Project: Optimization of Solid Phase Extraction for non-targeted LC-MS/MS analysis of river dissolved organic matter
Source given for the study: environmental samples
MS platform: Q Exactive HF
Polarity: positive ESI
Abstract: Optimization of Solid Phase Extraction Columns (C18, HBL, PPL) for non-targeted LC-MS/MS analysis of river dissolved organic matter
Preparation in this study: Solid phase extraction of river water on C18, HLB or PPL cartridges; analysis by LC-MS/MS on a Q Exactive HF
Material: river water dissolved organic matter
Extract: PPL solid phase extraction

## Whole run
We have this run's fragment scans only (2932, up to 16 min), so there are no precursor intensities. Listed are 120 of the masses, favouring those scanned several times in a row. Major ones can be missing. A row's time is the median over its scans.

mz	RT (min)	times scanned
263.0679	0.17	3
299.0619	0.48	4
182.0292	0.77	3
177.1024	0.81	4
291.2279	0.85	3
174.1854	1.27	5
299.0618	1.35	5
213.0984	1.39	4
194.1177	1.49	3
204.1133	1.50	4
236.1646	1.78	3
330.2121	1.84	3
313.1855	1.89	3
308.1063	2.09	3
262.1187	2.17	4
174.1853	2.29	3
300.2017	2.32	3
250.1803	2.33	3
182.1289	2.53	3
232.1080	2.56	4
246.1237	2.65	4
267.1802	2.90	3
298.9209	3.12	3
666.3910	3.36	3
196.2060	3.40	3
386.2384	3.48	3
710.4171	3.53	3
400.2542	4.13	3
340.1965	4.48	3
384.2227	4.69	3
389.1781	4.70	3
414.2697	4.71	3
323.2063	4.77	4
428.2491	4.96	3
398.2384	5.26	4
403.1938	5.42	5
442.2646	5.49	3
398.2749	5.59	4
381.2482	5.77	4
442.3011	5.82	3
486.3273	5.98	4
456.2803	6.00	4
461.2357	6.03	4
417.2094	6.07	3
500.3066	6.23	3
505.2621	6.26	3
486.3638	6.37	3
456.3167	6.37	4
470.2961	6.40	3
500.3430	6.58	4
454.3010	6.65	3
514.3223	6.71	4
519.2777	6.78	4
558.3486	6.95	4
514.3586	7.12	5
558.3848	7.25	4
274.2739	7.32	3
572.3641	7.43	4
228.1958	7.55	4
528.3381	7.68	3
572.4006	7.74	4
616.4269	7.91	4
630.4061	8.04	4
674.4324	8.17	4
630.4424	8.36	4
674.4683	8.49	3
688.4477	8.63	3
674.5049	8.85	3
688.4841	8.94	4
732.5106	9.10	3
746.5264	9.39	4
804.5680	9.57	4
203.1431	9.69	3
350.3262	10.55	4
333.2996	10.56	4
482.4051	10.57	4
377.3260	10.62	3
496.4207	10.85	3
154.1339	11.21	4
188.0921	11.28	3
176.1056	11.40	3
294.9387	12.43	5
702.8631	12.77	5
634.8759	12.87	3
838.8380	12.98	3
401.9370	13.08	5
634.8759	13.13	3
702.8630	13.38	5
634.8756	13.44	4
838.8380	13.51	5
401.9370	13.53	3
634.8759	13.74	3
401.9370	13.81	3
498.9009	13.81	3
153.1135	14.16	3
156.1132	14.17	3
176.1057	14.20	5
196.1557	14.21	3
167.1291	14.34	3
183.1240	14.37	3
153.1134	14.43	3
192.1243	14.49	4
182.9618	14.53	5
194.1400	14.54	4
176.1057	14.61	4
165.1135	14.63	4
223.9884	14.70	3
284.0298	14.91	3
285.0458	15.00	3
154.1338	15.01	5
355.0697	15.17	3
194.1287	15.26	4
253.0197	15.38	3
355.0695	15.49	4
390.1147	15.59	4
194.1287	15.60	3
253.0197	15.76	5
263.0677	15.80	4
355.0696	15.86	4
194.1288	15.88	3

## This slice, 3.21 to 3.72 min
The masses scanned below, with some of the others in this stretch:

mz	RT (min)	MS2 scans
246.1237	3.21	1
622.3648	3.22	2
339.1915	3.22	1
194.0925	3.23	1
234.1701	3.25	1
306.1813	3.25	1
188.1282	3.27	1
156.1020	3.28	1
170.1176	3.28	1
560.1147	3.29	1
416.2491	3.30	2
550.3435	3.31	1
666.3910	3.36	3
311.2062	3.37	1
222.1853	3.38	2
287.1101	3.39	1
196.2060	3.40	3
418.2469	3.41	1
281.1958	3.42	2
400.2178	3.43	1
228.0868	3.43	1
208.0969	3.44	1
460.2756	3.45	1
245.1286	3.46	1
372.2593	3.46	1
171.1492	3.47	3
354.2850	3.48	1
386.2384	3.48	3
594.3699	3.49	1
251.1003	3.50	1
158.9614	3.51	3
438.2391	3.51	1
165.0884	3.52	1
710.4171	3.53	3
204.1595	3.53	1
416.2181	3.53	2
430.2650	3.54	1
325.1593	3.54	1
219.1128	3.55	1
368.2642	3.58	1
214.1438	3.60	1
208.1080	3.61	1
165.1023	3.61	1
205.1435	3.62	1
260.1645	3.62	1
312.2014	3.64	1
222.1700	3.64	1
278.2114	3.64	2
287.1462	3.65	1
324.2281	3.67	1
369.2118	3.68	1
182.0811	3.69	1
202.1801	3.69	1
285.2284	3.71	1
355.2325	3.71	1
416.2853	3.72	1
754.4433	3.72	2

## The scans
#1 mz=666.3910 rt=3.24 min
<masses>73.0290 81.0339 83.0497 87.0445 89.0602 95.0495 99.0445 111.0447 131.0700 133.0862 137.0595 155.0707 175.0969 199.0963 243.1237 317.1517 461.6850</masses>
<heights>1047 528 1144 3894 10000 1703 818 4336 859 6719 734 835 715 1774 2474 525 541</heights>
Small ions: 133.0862 C6H13O3+, 131.0700 C6H11O3+, 95.0495 C6H7O+, 89.0602 C4H9O2+, 87.0445 C4H7O2+. Formula: undetermined. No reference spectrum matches.

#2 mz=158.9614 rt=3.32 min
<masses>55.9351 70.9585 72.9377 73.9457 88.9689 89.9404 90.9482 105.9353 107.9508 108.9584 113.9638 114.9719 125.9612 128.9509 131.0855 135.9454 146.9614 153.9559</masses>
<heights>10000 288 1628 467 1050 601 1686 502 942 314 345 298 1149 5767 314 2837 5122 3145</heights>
Reads as salt cluster ion. Confidence 0.80.

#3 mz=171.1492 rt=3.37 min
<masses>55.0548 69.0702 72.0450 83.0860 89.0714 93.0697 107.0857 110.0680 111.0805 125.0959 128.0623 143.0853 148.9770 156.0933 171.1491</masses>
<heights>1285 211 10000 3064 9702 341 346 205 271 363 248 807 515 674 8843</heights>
C9H19N2O+; most likely C9H18N2O as [M+H]+. No structure assigned. Confidence 0.89.
Chance of each structure for C9H18N2O [M+H]+:
3-Cyclohexyl-1,1-dimethylurea, CN(C)C(=O)NC1CCCCC1 (0.23)
not listed (0.77)

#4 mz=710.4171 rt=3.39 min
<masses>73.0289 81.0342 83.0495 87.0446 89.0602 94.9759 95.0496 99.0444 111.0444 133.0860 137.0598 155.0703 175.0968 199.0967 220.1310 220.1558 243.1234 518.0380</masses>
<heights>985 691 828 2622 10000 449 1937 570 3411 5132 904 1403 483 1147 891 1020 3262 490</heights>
Small ions: 133.0860 C6H13O3+, 111.0444 C6H7O2+, 95.0496 C6H7O+, 89.0602 C4H9O2+, 87.0446 C4H7O2+. Tentative formulas, best first: C30H64NO17+ 0.54. Top candidate: [M+NH4]+ of C30H60O17. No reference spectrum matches.

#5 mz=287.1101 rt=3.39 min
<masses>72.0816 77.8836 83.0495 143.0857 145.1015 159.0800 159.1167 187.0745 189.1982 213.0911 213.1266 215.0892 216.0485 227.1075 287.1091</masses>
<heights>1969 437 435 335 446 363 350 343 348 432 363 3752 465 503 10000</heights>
C11H20NaO7+; most likely C11H20O7 as [M+Na]+. No structure assigned. This ion alone may not settle the call. Confidence 0.91.

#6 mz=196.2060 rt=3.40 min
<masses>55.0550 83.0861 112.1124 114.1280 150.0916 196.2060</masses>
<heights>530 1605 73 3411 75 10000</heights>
[M+H]+ of C13H25N; best candidate, uncertain: N,N-Dicyclohexylmethylamine, CN(C1CCCCC1)C1CCCCC1. Confidence 0.60.
Chance of each structure for C13H25N [M+H]+:
N,N-Dicyclohexylmethylamine, CN(C1CCCCC1)C1CCCCC1 (0.60)
N-hept-6-enylcyclohexanamine, C=CCCCCCNC1CCCCC1 (0.07)
not listed (0.33)

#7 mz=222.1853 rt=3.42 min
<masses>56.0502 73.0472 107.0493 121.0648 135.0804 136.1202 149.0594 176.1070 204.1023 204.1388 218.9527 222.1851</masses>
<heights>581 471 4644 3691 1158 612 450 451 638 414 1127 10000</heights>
[M+H]+ of C14H23NO, probably Tapentadol, CCC(c1cccc(O)c1)C(C)CN(C)C. Confidence 0.86.
Chance of each structure for C14H23NO [M+H]+:
Tapentadol, CCC(c1cccc(O)c1)C(C)CN(C)C (0.86)
not listed (0.14)

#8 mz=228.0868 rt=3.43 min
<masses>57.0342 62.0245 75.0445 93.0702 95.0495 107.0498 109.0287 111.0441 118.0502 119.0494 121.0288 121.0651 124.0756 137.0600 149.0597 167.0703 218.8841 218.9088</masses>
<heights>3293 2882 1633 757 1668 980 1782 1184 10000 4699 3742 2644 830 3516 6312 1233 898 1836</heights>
C10H14NO5+; most likely C10H13NO5 as [M+H]+. No structure assigned. Confidence 0.99.
Chance of each structure for C10H13NO5 [M+H]+:
[2-hydroxy-3-(2-hydroxyphenoxy)propyl] carbamate, NC(=O)OCC(O)COc1ccccc1O (0.48)
not listed (0.52)

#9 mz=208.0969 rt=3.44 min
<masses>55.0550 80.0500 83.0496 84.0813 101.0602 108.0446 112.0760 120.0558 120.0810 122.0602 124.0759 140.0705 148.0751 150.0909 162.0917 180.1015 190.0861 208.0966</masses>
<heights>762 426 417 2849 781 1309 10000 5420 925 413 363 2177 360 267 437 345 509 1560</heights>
Composition C11H14NO3+; not identified further. Confidence 0.99.

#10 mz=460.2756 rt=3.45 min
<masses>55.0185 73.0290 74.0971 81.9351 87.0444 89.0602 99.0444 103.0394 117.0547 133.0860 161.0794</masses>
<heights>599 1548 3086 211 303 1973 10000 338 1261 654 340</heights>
Composition C19H42NO11+; not identified further. Confidence 0.98.

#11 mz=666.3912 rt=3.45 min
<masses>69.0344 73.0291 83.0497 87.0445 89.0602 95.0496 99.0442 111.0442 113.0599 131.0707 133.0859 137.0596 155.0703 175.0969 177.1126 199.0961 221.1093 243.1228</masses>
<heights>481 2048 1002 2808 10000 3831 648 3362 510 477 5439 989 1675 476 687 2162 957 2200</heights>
Small ions: 133.0859 C6H13O3+, 111.0442 C6H7O2+, 95.0496 C6H7O+, 89.0602 C4H9O2+, 87.0445 C4H7O2+. Tentative formulas, best first: C28H60NO16+ 0.34. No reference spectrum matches.

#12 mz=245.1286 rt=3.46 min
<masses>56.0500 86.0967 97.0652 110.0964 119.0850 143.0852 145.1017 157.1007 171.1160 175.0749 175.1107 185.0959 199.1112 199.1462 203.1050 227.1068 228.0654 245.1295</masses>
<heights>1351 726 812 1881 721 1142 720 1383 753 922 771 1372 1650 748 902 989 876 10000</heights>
Composition C14H17N2O2+; not identified further. Confidence 0.95.

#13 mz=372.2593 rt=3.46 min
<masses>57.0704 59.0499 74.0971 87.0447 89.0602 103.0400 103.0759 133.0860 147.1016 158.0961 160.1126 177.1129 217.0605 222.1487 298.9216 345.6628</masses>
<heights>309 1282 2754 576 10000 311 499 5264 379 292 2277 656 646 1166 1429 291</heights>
Composition C16H38NO8+; not identified further. Confidence 1.00. Likely class: Organooxygen compounds.

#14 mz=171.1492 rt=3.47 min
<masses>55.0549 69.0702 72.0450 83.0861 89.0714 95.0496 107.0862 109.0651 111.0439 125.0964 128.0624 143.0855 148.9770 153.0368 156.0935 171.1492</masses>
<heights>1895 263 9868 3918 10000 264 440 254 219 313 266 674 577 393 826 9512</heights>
C9H19N2O+; most likely C9H18N2O as [M+H]+. No structure assigned. Confidence 0.89.
Chance of each structure for C9H18N2O [M+H]+:
3-Cyclohexyl-1,1-dimethylurea, CN(C)C(=O)NC1CCCCC1 (0.23)
not listed (0.77)

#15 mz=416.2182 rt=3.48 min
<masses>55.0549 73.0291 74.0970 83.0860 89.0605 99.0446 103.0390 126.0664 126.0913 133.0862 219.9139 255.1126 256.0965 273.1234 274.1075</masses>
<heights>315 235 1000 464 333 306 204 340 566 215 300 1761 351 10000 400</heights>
Small ions: 126.0913 C7H12NO+. Tentative formulas, best first: C22H30N3O5+ 0.65. Top candidate: [M+H]+ of C22H29N3O5. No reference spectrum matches.

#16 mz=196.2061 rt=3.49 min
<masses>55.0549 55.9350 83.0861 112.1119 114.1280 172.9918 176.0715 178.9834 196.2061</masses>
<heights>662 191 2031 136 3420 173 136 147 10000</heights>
[M+H]+ of C13H25N; best candidate, uncertain: N,N-Dicyclohexylmethylamine, CN(C1CCCCC1)C1CCCCC1. Confidence 0.60.
Chance of each structure for C13H25N [M+H]+:
N,N-Dicyclohexylmethylamine, CN(C1CCCCC1)C1CCCCC1 (0.60)
N-hept-6-enylcyclohexanamine, C=CCCCCCNC1CCCCC1 (0.07)
not listed (0.33)

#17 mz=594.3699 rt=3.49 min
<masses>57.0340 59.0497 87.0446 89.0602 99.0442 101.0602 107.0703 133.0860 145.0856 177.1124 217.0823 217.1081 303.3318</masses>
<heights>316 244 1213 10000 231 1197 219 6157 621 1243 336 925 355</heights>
C25H56NO14+; most likely C25H52O14 as [M+NH4]+. No structure assigned. Confidence 0.97.
Chance of each structure for C25H52O14 [M+NH4]+:
OCCOCCOCCOCCOCCOCCOCC(O)COCCOCCOCCOCCOCCO (in silico) (0.07)
OCCOCCOCCOCCOCCOCCOCCOCCOCCOCCOCCOCC(O)CO (in silico) (0.05)
COC(O)COCCOCCOCCOCCOCCOCCOCCOCCOCCOCCOCCO (0.04)
OCCOCCOCCOCCOCCOCCOCCOCC(O)COCCOCCOCCOCCO (in silico) (0.03)
not listed (0.81)

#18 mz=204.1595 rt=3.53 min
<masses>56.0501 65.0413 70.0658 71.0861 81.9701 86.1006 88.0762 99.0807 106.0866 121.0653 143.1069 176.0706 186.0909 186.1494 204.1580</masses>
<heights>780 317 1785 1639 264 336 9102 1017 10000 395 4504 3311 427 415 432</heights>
[M+H]+ of C10H21NO3, probably N,N-bis(2-hydroxyethyl)hexanamide, CCCCCC(=O)N(CCO)CCO. Confidence 0.71.
Chance of each structure for C10H21NO3 [M+H]+:
N,N-bis(2-hydroxyethyl)hexanamide, CCCCCC(=O)N(CCO)CCO (0.71)
not listed (0.29)

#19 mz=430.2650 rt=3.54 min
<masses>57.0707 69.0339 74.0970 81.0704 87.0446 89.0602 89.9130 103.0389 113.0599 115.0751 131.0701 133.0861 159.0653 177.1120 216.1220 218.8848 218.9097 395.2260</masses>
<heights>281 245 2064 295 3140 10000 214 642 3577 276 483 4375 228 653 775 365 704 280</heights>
Composition C18H40NO10+; not identified further. Confidence 0.97.

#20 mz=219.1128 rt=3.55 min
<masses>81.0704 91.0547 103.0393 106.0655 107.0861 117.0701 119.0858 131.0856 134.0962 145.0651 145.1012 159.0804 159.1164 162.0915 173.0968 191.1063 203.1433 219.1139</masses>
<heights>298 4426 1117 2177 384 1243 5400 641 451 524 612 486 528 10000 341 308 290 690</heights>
Composition C12H15N2O2+; not identified further. Confidence 0.94.
Chance of each structure for C12H14N2O2 [M+H]+:
Primidone, CCC1(c2ccccc2)C(O)=NCN=C1O (0.26)
not listed (0.74)

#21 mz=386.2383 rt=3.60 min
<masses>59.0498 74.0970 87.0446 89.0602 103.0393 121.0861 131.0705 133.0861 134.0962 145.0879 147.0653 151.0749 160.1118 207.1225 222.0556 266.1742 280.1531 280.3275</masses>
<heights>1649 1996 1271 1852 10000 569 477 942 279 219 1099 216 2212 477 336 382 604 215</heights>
Composition C16H36NO9+; not identified further. Confidence 0.92.

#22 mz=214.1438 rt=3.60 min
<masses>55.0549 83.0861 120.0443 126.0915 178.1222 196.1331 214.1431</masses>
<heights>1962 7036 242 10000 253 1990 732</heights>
Composition C11H20NO3+; not identified further. Confidence 1.00.

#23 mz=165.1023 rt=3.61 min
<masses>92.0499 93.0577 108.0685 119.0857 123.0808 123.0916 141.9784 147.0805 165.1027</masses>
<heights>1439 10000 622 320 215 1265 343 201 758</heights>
C9H13N2O+; most likely C9H12N2O as [M+H]+. No structure assigned. Confidence 1.00.
Chance of each structure for C9H12N2O [M+H]+:
N-methyl-N'-phenylacetohydrazide, CC(=O)N(C)Nc1ccccc1 (0.48)
not listed (0.52)

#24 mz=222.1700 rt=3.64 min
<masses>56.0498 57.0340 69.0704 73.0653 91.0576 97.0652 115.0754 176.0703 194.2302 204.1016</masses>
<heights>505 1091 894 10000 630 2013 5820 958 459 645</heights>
C10H24NO4+; most likely C10H20O4 as [M+NH4]+. No structure assigned. Confidence 0.98.

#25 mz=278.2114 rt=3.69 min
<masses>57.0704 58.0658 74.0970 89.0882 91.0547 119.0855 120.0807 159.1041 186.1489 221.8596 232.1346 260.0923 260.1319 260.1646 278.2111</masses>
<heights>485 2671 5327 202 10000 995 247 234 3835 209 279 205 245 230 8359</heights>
Composition C17H28NO2+; not identified further. Confidence 0.99.
Chance of each structure for C17H28NO2 [M]+:
C[N+](C)(CCCCCCCC(=O)O)Cc1ccccc1 (in silico) (0.17)
not listed (0.83)

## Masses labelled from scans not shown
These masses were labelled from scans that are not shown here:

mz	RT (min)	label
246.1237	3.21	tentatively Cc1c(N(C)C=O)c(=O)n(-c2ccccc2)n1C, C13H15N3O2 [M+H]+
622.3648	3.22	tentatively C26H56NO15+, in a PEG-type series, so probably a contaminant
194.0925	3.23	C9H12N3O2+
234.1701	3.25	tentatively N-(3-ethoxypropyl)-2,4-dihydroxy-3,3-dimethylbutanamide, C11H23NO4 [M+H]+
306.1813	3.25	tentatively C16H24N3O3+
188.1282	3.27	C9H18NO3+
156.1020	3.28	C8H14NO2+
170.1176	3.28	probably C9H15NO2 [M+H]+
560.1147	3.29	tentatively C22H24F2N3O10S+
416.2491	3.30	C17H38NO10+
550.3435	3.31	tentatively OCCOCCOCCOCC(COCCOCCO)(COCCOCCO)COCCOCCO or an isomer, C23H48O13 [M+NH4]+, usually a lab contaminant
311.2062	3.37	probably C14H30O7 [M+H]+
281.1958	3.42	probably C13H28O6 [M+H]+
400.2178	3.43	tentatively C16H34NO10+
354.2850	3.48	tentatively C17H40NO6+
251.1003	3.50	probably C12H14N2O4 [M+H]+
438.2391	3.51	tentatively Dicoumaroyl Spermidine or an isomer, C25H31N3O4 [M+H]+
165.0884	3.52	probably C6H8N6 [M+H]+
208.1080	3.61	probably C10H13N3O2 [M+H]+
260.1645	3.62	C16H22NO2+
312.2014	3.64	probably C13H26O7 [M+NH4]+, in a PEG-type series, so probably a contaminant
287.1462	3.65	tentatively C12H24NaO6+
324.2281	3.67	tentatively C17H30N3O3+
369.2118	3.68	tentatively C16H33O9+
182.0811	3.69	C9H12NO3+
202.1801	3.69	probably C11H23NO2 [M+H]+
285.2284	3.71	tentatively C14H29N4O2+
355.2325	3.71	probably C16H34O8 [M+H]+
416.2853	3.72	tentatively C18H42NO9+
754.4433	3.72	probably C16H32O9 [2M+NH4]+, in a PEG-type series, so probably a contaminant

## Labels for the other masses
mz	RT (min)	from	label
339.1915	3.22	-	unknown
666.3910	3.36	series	probably a PEG-type polymer or detergent, in a series 44.026 Da apart in neutral mass
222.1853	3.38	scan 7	likely Tapentadol, C14H23NO [M+H]+
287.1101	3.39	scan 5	probably C11H20O7 [M+Na]+
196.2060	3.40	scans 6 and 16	tentatively N,N-Dicyclohexylmethylamine, C13H25N [M+H]+, usually a lab contaminant
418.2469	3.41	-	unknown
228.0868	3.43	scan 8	probably C10H13NO5 [M+H]+
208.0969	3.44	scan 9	C11H14NO3+
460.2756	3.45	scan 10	C19H42NO11+
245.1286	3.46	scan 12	C14H17N2O2+
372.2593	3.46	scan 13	C16H38NO8+
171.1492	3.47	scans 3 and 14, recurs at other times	probably C9H18N2O [M+H]+ (perhaps background, or a peak's tail)
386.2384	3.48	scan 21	C16H36NO9+, in a PEG-type series, so probably a contaminant
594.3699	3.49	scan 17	probably C25H52O14 [M+NH4]+, in a PEG-type series, so probably a contaminant
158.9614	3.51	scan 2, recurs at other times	probably a salt cluster ion (perhaps background, or a peak's tail)
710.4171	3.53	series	probably a PEG-type polymer or detergent, in a series 44.026 Da apart in neutral mass
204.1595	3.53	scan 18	likely N,N-bis(2-hydroxyethyl)hexanamide, C10H21NO3 [M+H]+, usually a lab contaminant
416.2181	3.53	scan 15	unknown
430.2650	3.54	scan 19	C18H40NO10+, in a PEG-type series, so probably a contaminant
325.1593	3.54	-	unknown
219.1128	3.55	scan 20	C12H15N2O2+
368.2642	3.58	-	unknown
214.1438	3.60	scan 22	C11H20NO3+
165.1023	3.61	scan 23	probably C9H12N2O [M+H]+
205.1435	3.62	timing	probably [M+H]+ of the molecule that gives 222.1700 (C10H20O4)
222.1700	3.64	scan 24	probably C10H20O4 [M+NH4]+
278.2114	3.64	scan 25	C17H28NO2+

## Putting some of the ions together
- At 3.64 min, 2 masses probably come from one molecule, C10H20O4: 222.1700 [M+NH4]+ and 205.1435 [M+H]+.